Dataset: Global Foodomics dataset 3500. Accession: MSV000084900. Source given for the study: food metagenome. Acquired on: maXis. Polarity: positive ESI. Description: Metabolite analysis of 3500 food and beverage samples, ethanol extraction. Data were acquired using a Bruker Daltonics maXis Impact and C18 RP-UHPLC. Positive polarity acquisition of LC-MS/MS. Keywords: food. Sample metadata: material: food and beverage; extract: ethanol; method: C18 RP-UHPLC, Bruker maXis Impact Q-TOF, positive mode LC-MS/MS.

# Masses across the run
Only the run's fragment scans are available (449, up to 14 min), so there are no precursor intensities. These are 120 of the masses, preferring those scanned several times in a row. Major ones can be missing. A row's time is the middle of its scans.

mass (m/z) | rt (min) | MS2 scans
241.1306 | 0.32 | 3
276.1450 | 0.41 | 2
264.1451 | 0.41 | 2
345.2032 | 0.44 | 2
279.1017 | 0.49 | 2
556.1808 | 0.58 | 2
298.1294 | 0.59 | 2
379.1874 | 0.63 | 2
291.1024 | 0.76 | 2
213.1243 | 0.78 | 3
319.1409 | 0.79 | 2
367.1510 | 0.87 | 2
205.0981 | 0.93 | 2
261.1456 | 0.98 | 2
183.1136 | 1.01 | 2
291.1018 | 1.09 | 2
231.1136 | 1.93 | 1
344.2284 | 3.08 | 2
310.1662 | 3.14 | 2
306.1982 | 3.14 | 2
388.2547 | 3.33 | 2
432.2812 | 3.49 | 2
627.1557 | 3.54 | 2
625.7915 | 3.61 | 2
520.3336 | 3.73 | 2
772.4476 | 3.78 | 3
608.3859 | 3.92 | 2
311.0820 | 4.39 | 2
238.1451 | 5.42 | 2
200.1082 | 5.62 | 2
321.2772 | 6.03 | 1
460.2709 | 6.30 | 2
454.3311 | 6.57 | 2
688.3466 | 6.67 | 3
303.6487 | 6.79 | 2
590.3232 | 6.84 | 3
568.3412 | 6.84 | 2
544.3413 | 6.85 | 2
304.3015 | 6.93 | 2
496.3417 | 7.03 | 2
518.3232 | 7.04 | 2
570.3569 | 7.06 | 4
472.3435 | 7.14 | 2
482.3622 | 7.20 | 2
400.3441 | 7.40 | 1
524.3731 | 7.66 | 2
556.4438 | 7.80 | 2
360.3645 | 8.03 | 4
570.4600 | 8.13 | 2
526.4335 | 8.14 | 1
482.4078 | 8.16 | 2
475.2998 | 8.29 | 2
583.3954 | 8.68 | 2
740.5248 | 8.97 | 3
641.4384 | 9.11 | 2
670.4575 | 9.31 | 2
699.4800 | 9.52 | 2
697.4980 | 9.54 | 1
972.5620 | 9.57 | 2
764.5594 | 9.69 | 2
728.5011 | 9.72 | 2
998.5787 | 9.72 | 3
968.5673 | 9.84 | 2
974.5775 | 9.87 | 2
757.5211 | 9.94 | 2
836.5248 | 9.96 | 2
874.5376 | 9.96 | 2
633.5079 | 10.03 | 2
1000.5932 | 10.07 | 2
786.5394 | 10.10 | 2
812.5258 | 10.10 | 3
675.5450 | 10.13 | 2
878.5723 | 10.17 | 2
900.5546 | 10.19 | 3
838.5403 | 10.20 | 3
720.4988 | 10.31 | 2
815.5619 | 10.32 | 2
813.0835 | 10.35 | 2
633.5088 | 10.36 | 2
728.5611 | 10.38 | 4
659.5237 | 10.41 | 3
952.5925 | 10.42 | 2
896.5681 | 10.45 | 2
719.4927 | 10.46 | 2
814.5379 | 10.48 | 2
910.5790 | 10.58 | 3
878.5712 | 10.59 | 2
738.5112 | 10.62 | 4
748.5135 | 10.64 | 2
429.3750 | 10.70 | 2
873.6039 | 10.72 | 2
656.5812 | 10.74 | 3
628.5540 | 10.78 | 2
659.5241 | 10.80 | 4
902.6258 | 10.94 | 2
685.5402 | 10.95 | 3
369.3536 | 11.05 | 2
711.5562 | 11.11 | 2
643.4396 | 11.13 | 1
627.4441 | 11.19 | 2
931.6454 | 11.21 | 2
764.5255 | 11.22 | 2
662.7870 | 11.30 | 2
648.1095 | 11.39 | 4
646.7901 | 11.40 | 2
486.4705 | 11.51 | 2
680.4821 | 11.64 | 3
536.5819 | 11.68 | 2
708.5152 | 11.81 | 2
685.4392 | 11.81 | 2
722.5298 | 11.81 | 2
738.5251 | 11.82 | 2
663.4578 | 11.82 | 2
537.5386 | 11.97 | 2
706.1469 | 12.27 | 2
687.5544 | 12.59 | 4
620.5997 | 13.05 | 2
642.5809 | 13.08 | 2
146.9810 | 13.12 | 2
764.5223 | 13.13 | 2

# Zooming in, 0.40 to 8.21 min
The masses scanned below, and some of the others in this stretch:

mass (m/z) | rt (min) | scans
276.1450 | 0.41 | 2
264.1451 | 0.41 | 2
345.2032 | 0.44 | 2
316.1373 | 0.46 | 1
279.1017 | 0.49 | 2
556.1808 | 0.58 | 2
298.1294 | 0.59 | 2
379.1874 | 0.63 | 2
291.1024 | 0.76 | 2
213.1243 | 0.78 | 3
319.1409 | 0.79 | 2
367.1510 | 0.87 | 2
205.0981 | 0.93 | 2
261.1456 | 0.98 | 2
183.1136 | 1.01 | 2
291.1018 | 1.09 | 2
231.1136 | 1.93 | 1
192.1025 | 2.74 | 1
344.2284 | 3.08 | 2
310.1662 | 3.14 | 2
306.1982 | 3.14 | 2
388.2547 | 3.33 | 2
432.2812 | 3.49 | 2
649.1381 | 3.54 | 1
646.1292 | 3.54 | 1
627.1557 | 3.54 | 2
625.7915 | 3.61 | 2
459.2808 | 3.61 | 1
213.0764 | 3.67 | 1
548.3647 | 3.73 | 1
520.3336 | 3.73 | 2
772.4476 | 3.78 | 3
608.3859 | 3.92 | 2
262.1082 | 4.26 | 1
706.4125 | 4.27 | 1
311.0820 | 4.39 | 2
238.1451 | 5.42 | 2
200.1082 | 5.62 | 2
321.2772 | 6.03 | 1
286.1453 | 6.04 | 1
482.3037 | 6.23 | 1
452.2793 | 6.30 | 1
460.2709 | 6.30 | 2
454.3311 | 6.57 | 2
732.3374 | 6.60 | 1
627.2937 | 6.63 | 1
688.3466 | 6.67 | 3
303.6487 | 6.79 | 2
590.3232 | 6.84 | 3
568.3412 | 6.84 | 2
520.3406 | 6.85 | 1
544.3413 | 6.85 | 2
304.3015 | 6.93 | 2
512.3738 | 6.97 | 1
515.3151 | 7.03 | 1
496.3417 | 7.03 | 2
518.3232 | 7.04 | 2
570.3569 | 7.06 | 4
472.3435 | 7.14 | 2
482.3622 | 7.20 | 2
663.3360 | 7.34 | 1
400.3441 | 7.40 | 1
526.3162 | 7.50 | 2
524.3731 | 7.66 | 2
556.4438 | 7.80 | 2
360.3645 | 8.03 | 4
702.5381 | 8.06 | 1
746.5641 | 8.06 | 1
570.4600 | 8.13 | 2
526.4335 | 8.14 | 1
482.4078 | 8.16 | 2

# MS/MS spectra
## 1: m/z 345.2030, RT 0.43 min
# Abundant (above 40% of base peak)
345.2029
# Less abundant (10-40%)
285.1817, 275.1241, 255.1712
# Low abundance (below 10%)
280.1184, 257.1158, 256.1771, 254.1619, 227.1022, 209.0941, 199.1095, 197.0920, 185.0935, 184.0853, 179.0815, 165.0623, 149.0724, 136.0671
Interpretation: Candidate ion formulas, none certain: C16H29N2O6+, score 0.37. Precursor loses C2H4O2 to 285.1817.

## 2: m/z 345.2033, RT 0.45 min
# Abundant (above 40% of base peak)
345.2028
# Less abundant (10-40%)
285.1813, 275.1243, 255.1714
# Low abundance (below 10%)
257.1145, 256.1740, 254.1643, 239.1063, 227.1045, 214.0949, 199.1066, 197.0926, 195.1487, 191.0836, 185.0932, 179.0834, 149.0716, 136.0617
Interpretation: Candidate ion formulas, none certain: C16H29N2O6+, score 0.34. Precursor loses C2H4O2 to 285.1813.

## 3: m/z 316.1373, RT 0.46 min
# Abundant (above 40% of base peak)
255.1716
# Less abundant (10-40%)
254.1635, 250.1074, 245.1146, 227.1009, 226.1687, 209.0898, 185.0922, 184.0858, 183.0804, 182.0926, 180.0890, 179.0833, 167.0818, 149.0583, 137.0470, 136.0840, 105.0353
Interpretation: The ion is C12H23NNaO7+. A better scan would help confirm this.

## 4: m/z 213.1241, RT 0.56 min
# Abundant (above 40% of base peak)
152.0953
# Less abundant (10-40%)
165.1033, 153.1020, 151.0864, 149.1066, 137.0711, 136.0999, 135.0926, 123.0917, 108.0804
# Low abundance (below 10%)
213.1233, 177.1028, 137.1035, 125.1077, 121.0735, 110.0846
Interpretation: Tentative composition C10H17N2O3+.
Peaks:
  108.0804 = C7H10N+
  123.0917 = C7H11N2+ (C3H6O3 lost)
  125.1077 = C7H13N2+ (C3H4O3 lost)
  135.0926 = C8H11N2+ (C2H6O3 lost)
  136.0999 = C8H12N2+•
  137.0711 = C7H9N2O+ (C3H8O2 lost)
  152.0953 = C8H12N2O+•
  165.1033 = C9H13N2O+ (CH4O2 lost)
  177.1028 = C10H13N2O+ (2 H2O lost)
  213.1233 = precursor
Structure candidates for C10H16N2O3 [M+H]+, most likely first:
  1-[6-(dimethylamino)-3-pyridinyl]propane-1,2,3-triol, CN(C)c1ccc(C(O)C(O)CO)cn1, p=13%
  not listed, p=87%

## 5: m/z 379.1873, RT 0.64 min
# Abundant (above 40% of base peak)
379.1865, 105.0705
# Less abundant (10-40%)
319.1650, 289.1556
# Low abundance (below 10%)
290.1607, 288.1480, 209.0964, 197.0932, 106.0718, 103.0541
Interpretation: Candidate ion formulas, none certain: C19H27N2O6+, score 0.38. Precursor loses C2H4O2 to 319.1650. Small ions: 105.0705 C8H9+.

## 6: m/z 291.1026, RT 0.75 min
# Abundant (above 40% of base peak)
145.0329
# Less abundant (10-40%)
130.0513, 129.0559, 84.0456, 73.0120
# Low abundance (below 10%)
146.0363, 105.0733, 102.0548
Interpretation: [M+H]+ of C11H18N2O5S, probably Glutamyl-S-allylcysteine, C=CCSCC(NC(=O)CCC(N)C(=O)O)C(=O)O. Likely class: Carboxylic acids and derivatives.
Peaks:
  73.0120 = C3H5S+
  84.0456 = C4H6NO+
  102.0548 = C4H8NO2+
  105.0733 = C5H13S+
  129.0559 = C6H9O3+
  130.0513 = C5H8NO3+
  145.0329 = C6H9O2S+
Structure candidates for C11H18N2O5S [M+H]+, most likely first:
  Glutamyl-S-allylcysteine, C=CCSCC(NC(=O)CCC(N)C(=O)O)C(=O)O, p=82%
  not listed, p=18%

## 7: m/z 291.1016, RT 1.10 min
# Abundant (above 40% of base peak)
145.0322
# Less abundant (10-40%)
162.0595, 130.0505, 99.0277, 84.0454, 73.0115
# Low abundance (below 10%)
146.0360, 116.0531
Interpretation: [M+H]+ of C11H18N2O5S; best candidate, uncertain: CC=CSCC(NC(=O)CCC(N)C(=O)O)C(=O)O.
Peaks:
  73.0115 = C3H5S+
  84.0454 = C4H6NO+
  99.0277 = C5H7S+
  116.0531 = C5H10NS+
  130.0505 = C5H8NO3+
  145.0322 = C6H9O2S+
  162.0595 = C6H12NO2S+
Structure candidates for C11H18N2O5S [M+H]+, most likely first:
  CC=CSCC(NC(=O)CCC(N)C(=O)O)C(=O)O, p=65%
  not listed, p=35%

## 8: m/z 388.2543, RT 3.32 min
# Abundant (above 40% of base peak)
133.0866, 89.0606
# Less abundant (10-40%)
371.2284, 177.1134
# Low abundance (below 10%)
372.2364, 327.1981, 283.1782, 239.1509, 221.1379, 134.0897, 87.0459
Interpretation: [M+NH4]+ of C16H34O9, probably Octaethylene glycol, OCCOCCOCCOCCOCCOCCOCCOCCO.
Peaks:
  89.0606 = C4H9O2+
  133.0866 = C6H13O3+
  177.1134 = C8H17O4+
  239.1509 = C10H23O6+
  283.1782 = C12H27O7+
  371.2284 = C16H35O9+ (NH3 lost)
Structure candidates for C16H34O9 [M+NH4]+, most likely first:
  Octaethylene glycol, OCCOCCOCCOCCOCCOCCOCCOCCO, p=89%
  not listed, p=11%

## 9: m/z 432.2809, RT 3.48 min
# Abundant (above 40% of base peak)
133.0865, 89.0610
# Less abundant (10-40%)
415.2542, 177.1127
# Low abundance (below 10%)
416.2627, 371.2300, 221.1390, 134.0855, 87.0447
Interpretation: [M+NH4]+ of C18H38O10, probably Nonaethylene glycol, OCCOCCOCCOCCOCCOCCOCCOCCOCCO.
Peaks:
  87.0447 = C4H7O2+
  89.0610 = C4H9O2+
  133.0865 = C6H13O3+
  177.1127 = C8H17O4+
  221.1390 = C10H21O5+
  371.2300 = C16H35O9+ (C2H7NO lost)
  415.2542 = C18H39O10+ (NH3 lost)
Structure candidates for C18H38O10 [M+NH4]+, most likely first:
  Nonaethylene glycol, OCCOCCOCCOCCOCCOCCOCCOCCOCCO, p=87%
  not listed, p=13%

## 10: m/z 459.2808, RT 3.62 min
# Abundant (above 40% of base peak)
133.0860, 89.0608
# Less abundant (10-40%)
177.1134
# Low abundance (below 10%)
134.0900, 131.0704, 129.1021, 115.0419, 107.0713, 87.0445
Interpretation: [M+H]+ of C20H42O11, probably decaethylene glycol, OCCOCCOCCOCCOCCOCCOCCOCCOCCOCCO.
Peaks:
  87.0445 = C4H7O2+
  89.0608 = C4H9O2+
  107.0713 = C4H11O3+
  131.0704 = C6H11O3+
  133.0860 = C6H13O3+
  177.1134 = C8H17O4+
Structure candidates for C20H42O11 [M+H]+, most likely first:
  decaethylene glycol, OCCOCCOCCOCCOCCOCCOCCOCCOCCOCCO, p=90%
  not listed, p=10%

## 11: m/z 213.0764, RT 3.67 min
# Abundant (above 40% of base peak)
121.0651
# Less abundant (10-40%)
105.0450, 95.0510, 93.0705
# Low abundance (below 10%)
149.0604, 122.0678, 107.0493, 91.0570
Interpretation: Ion C10H13O5+, likely [M+H]+ of C10H12O5; structure open.
Peaks:
  93.0705 = C7H9+
  107.0493 = C7H7O+
  121.0651 = C8H9O+ (C2H4O4 lost)
  149.0604 = C9H9O2+ (CH2O2 + H2O lost)

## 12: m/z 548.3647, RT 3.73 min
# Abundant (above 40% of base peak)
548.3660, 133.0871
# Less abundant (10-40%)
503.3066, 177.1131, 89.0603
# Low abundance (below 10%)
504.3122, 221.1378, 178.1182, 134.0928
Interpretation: Ion C24H54NO12+, likely [M+NH4]+ of C24H50O12; structure open.
Peaks:
  89.0603 = C4H9O2+
  133.0871 = C6H13O3+
  177.1131 = C8H17O4+
  503.3066 = C22H47O12+ (C2H7N lost)
  548.3660 = precursor
Structure candidates for C24H50O12 [M+NH4]+, most likely first:
  CCOCCOCCOCCOCCOCCOCCOCCOCCOCCOCCOCCO (in silico), p=17%
  not listed, p=83%

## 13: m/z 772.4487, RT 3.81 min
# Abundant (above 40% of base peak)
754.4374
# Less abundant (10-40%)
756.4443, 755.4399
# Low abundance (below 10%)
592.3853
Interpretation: Ion C39H66NO14+, likely [M+H]+ of C39H65NO14; structure open. A better scan would help confirm this.
Peaks:
  754.4374 = C39H64NO13+ (H2O lost)

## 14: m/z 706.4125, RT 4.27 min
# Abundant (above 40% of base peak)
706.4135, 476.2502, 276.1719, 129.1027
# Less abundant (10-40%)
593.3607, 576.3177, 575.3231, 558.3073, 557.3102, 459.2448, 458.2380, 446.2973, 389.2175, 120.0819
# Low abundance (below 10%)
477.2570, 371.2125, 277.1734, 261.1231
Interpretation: Small ions: 120.0819 C8H10N+. Often a marker: 120.0819 (phenylalanine immonium); isomers are possible.

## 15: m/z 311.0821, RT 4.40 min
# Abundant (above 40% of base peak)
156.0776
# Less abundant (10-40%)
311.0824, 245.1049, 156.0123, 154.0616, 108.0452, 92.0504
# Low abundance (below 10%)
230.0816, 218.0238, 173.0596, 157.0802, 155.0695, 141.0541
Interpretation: [M+H]+ of C12H14N4O4S, probably Sulfadimethoxine, COc1cc(NS(=O)(=O)c2ccc(N)cc2)nc(OC)n1.
Peaks:
  92.0504 = C6H6N+
  108.0452 = C6H6NO+
  154.0616 = C6H8N3O2+
  156.0123 = C6H6NO2S+
  156.0776 = C6H10N3O2+
  218.0238 = C6H8N3O4S+ (C6H7N lost)
  245.1049 = C12H13N4O2+ (H2O2S lost)
  311.0824 = precursor
Structure candidates for C12H14N4O4S [M+H]+, most likely first:
  Sulfadimethoxine, COc1cc(NS(=O)(=O)c2ccc(N)cc2)nc(OC)n1, p=79%
  sulphamoprine, COc1cc(OC)nc(NS(=O)(=O)c2ccc(N)cc2)n1, p=9%
  Sulfadoxine, COc1ncnc(NS(=O)(=O)c2ccc(N)cc2)c1OC, p=5%
  not listed, p=7%

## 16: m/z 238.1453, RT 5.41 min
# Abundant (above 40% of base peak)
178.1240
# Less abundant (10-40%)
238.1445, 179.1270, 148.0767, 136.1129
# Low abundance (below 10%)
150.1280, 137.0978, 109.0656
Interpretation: Ion C13H20NO3+, likely [M+H]+ of C13H19NO3; structure open.
Peaks:
  109.0656 = C7H9O+
  136.1129 = C9H14N+
  137.0978 = C9H13O+
  148.0767 = C9H10NO+ (C4H10O2 lost)
  150.1280 = C10H16N+ (C3H4O3 lost)
  178.1240 = C11H16NO+ (C2H4O2 lost)
  238.1445 = precursor

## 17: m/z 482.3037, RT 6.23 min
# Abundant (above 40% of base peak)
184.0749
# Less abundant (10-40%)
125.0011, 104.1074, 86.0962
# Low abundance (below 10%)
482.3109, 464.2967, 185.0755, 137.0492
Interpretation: Small ions: 104.1074 C5H14NO+, 86.0962 C5H12N+. Often a marker: 104.1074 (choline); isomers are possible.

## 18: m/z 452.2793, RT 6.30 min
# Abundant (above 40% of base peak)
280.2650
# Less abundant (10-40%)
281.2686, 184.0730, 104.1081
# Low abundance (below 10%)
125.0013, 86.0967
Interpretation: Probably LPE 16:1, C21H42NO7P, as [M+H]+. A better scan would help confirm this.
Peaks:
  86.0967 = C5H12N+
  104.1081 = C5H14NO+
  125.0013 = C2H6O4P+
  280.2650 = C18H34NO+

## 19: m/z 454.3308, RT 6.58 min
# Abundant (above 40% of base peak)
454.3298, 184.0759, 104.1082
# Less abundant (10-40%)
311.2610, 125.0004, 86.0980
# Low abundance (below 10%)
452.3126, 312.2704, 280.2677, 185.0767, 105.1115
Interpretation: Probably LPC O-14:0, C22H48NO6P, as [M+H]+.
Peaks:
  104.1082 = C5H14NO+
  125.0004 = C2H6O4P+
  311.2610 = C19H35O3+
  454.3298 = precursor

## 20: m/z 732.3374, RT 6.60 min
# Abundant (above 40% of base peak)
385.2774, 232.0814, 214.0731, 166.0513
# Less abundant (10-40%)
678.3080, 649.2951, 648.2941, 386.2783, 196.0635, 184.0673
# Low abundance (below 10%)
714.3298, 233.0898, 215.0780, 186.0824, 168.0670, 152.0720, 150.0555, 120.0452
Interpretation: Precursor loses 3 H2O to 678.3080. Small ions: 168.0670 C8H10NO3+, 152.0720 C8H10NO2+.

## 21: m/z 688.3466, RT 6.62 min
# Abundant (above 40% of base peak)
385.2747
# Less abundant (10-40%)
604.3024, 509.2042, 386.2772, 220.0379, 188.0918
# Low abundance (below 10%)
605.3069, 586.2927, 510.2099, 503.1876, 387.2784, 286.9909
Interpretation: Tentative composition C33H55NO12P+.
Peaks:
  188.0918 = C8H14NO4+
  220.0379 = C7H11NO5P+
  604.3024 = C29H49O11P+•
Structure candidates for C33H54NO12P [M+H]+, most likely first:
  CCC=CCC=CCC=CCC=CCC=CCC=CCCC(=O)OC(CO)COP(=O)(O)OCCNCC1(O)OCC(O)C(O)C1O, p=33%
  CCC=CCC=CCC=CCC=CCC=CCC=CCCC(=O)OCC(O)COP(=O)(O)OCCNCC1(O)OCC(O)C(O)C1O, p=14%
  not listed, p=53%

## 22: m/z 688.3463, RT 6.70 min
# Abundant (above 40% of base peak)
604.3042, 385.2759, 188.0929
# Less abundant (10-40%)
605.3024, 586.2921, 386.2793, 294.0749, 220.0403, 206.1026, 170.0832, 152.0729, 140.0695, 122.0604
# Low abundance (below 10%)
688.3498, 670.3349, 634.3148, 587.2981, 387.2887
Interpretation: Tentatively CCC=CCC=CCC=CCC=CCC=CCC=CCCC(=O)OC(CO)COP(=O)(O)OCCNCC1(O)OCC(O)C(O)C1O or a related isomer (C33H54NO12P, [M+H]+).
Peaks:
  122.0604 = C7H8NO+
  188.0929 = C8H14NO4+
  206.1026 = C8H16NO5+
  294.0749 = C10H17NO7P+
  670.3349 = C33H53NO11P+ (H2O lost)
  688.3498 = precursor
Structure candidates for C33H54NO12P [M+H]+, most likely first:
  CCC=CCC=CCC=CCC=CCC=CCC=CCCC(=O)OC(CO)COP(=O)(O)OCCNCC1(O)OCC(O)C(O)C1O, p=37%
  CCC=CCC=CCC=CCC=CCC=CCC=CCCC(=O)OCC(O)COP(=O)(O)OCCNCC1(O)OCC(O)C(O)C1O, p=33%
  not listed, p=30%

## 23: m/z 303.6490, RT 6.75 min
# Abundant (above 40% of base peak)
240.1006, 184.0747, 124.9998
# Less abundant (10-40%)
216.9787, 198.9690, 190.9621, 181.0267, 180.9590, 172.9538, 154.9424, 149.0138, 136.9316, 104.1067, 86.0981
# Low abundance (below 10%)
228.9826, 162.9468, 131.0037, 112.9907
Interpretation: Unknown.

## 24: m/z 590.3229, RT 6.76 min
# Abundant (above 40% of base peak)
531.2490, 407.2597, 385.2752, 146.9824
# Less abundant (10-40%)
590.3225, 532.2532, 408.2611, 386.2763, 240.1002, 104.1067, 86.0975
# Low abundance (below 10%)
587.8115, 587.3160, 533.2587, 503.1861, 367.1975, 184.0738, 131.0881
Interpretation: Tentatively the lipid LPC 22:6 (C30H50NO7P, [M+Na]+).
Peaks:
  86.0975 = C5H12N+
  104.1067 = C5H14NO+
  146.9824 = C2H5NaO4P+
  531.2490 = C27H41NaO7P+ (C3H9N lost)
  590.3225 = precursor

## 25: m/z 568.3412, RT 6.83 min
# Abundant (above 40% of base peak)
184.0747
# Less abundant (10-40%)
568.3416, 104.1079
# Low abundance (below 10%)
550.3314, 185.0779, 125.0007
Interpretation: Appears at about the same time as scan 24, and together they fit one molecule, C30H50NO7P, as [M+Na]+ there and [M+H]+ here. Lipid: LPC 22:6 (C30H50NO7P, [M+H]+).
Peaks:
  104.1079 = C5H14NO+
  125.0007 = C2H6O4P+
  184.0747 = C5H15NO4P+
  550.3314 = C30H49NO6P+ (H2O lost)
  568.3416 = precursor

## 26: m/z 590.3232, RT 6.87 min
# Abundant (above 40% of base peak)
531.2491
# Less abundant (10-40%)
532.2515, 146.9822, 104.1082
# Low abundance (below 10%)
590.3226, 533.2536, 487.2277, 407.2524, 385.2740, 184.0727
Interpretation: Comes out with scan 25, and together they fit one molecule, C30H50NO7P, as [M+H]+ there and [M+Na]+ here. Tentatively the lipid LPC 22:6 (C30H50NO7P, [M+Na]+).
Peaks:
  104.1082 = C5H14NO+
  146.9822 = C2H5NaO4P+
  531.2491 = C27H41NaO7P+ (C3H9N lost)
  590.3226 = precursor

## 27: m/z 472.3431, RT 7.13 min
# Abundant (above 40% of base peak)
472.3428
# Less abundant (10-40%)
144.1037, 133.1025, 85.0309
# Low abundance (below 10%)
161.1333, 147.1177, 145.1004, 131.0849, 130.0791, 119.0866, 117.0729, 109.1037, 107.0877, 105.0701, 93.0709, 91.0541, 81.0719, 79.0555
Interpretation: The ion is C29H46NO4+.
Peaks:
  79.0555 = C6H7+
  91.0541 = C7H7+
  93.0709 = C7H9+
  105.0701 = C8H9+
  119.0866 = C9H11+
  130.0791 = C10H10+•
  133.1025 = C10H13+
  144.1037 = C7H14NO2+
  147.1177 = C11H15+
  161.1333 = C12H17+
  472.3428 = precursor

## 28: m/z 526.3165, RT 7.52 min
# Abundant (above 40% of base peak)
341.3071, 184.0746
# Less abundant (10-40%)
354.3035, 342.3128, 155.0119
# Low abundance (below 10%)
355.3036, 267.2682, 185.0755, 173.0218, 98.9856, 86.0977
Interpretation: Tentatively the lipid LPS 18:0 (C24H48NO9P, [M+H]+).
Peaks:
  86.0977 = C5H12N+
  98.9856 = H4O4P+
  155.0119 = C3H8O5P+
  173.0218 = C3H10O6P+
  184.0746 = C5H15NO4P+
  267.2682 = C18H35O+
  341.3071 = C21H41O3+
  354.3035 = C21H40NO3+

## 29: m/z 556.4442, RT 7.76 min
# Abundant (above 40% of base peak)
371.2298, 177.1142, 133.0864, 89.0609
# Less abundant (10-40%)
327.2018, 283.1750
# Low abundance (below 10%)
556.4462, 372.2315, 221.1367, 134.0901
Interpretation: [M+NH4]+ of C28H58O9; probably Octaethylene glycol monododecyl ether, CCCCCCCCCCCCOCCOCCOCCOCCOCCOCCOCCOCCO or a near isomer.
Peaks:
  89.0609 = C4H9O2+
  133.0864 = C6H13O3+
  177.1142 = C8H17O4+
  283.1750 = C12H27O7+
  327.2018 = C14H31O8+
  371.2298 = C16H35O9+
  556.4462 = precursor

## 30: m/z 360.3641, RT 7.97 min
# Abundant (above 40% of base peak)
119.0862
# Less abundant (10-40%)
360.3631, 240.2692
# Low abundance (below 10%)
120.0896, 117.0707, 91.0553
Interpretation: Tentatively (4-ethylphenyl)methyl-dimethyl-tetradecylazanium, CCCCCCCCCCCCCC[N+](C)(C)Cc1ccc(CC)cc1 or a related isomer (C25H46N, [M]+).
Peaks:
  91.0553 = C7H7+
  117.0707 = C9H9+
  119.0862 = C9H11+
  240.2692 = C16H34N+
  360.3631 = precursor

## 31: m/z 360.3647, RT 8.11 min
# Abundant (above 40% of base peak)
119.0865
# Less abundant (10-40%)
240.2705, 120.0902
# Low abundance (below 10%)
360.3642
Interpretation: Tentatively (4-ethylphenyl)methyl-dimethyl-tetradecylazanium, CCCCCCCCCCCCCC[N+](C)(C)Cc1ccc(CC)cc1 or a related isomer (C25H46N, [M]+). Likely class: Benzene and substituted derivatives.
Peaks:
  119.0865 = C9H11+
  240.2705 = C16H34N+
  360.3642 = precursor

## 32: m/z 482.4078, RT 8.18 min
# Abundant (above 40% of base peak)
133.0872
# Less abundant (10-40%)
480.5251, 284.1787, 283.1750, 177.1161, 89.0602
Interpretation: The ion is C25H56NO7+. A better scan would help confirm this.
Peaks:
  177.1161 = C11H15NO+•
  283.1750 = C12H27O7+

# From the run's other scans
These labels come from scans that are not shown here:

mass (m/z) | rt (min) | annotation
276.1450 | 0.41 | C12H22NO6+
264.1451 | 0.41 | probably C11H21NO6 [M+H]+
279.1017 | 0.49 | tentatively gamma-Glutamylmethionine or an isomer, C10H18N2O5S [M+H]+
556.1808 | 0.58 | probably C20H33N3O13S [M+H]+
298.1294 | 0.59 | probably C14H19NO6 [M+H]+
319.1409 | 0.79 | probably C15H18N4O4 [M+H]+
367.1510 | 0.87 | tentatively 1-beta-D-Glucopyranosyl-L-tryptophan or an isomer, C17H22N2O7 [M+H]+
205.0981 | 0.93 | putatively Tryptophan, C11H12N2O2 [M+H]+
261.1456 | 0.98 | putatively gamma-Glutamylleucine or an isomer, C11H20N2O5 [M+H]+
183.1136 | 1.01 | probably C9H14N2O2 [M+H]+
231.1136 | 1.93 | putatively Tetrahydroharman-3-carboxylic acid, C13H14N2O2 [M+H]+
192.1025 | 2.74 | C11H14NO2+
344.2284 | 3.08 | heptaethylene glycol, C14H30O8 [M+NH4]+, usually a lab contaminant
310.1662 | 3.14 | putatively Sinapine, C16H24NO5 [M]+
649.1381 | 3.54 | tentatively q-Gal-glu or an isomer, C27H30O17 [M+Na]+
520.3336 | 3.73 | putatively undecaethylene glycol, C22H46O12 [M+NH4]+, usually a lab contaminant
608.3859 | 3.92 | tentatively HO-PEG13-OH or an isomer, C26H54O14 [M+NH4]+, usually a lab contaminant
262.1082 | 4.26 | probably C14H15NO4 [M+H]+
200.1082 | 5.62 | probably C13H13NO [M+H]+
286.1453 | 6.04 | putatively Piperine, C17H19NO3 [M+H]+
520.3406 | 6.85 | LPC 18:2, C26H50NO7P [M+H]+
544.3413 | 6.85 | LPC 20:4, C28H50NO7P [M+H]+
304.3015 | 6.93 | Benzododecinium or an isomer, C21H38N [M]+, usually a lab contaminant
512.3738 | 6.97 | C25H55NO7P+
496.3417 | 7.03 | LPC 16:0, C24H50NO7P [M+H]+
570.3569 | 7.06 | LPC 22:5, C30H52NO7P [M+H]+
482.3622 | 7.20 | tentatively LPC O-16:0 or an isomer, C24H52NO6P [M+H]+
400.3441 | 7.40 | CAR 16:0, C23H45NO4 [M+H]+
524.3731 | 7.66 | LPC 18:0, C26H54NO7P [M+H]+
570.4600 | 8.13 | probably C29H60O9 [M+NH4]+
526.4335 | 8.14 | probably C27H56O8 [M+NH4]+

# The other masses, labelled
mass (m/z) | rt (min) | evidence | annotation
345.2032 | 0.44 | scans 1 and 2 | unknown
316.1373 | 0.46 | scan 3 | probably C12H23NNaO7+
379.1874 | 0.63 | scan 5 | unknown
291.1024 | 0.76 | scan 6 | likely Glutamyl-S-allylcysteine, C11H18N2O5S [M+H]+
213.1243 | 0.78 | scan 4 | tentatively C10H17N2O3+
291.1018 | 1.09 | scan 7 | tentatively CC=CSCC(NC(=O)CCC(N)C(=O)O)C(=O)O, C11H18N2O5S [M+H]+
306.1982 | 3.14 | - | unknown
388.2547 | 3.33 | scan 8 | likely Octaethylene glycol, C16H34O9 [M+NH4]+, usually a lab contaminant
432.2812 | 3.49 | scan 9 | likely Nonaethylene glycol, C18H38O10 [M+NH4]+, usually a lab contaminant
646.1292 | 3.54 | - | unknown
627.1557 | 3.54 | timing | probably [M+H]+ of the molecule that gives 649.1381 (tentatively q-Gal-glu or an isomer)
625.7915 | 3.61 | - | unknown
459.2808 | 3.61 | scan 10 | likely decaethylene glycol, C20H42O11 [M+H]+, usually a lab contaminant
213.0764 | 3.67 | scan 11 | probably C10H12O5 [M+H]+
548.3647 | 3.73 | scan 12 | probably C24H50O12 [M+NH4]+
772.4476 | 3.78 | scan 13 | probably C39H65NO14 [M+H]+
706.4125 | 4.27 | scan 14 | unknown
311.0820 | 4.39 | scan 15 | likely Sulfadimethoxine, C12H14N4O4S [M+H]+, often an added standard
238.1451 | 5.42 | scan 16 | probably C13H19NO3 [M+H]+
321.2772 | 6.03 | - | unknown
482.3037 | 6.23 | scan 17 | unknown
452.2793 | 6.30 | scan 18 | likely LPE 16:1, C21H42NO7P [M+H]+
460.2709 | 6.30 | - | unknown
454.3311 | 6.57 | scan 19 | likely LPC O-14:0, C22H48NO6P [M+H]+
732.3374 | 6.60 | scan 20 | unknown
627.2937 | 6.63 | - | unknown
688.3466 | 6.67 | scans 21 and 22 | tentatively CCC=CCC=CCC=CCC=CCC=CCC=CCCC(=O)OC(CO)COP(=O)(O)OCCNCC1(O)OCC(O)C(O)C1O or an isomer, C33H54NO12P [M+H]+
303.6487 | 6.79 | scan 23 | unknown
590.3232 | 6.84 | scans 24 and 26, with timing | probably [M+Na]+ of the molecule that gives 568.3412 (LPC 22:6)
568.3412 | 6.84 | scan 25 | LPC 22:6, C30H50NO7P [M+H]+
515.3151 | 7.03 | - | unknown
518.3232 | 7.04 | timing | probably [M+Na]+ of the molecule that gives 496.3417 (LPC 16:0)
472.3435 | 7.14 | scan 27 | C29H46NO4+
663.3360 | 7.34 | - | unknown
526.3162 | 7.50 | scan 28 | tentatively LPS 18:0, C24H48NO9P [M+H]+
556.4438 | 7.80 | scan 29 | likely Octaethylene glycol monododecyl ether or an isomer, C28H58O9 [M+NH4]+, usually a lab contaminant
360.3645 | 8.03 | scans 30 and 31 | tentatively (4-ethylphenyl)methyl-dimethyl-tetradecylazanium or an isomer, C25H46N [M]+, usually a lab contaminant
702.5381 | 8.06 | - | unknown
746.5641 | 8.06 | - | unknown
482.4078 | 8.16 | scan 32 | probably C25H56NO7+

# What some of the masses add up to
- At 3.54 min, 2 masses probably come from one molecule, tentatively q-Gal-glu or an isomer (C27H30O17): 649.1381 [M+Na]+ and 627.1557 [M+H]+.
- At 6.84 min, 2 masses probably come from one molecule, LPC 22:6 (C30H50NO7P): 568.3412 [M+H]+ and 590.3232 [M+Na]+.
- At 7.03 min, 2 masses probably come from one molecule, LPC 16:0 (C24H50NO7P): 496.3417 [M+H]+ and 518.3232 [M+Na]+.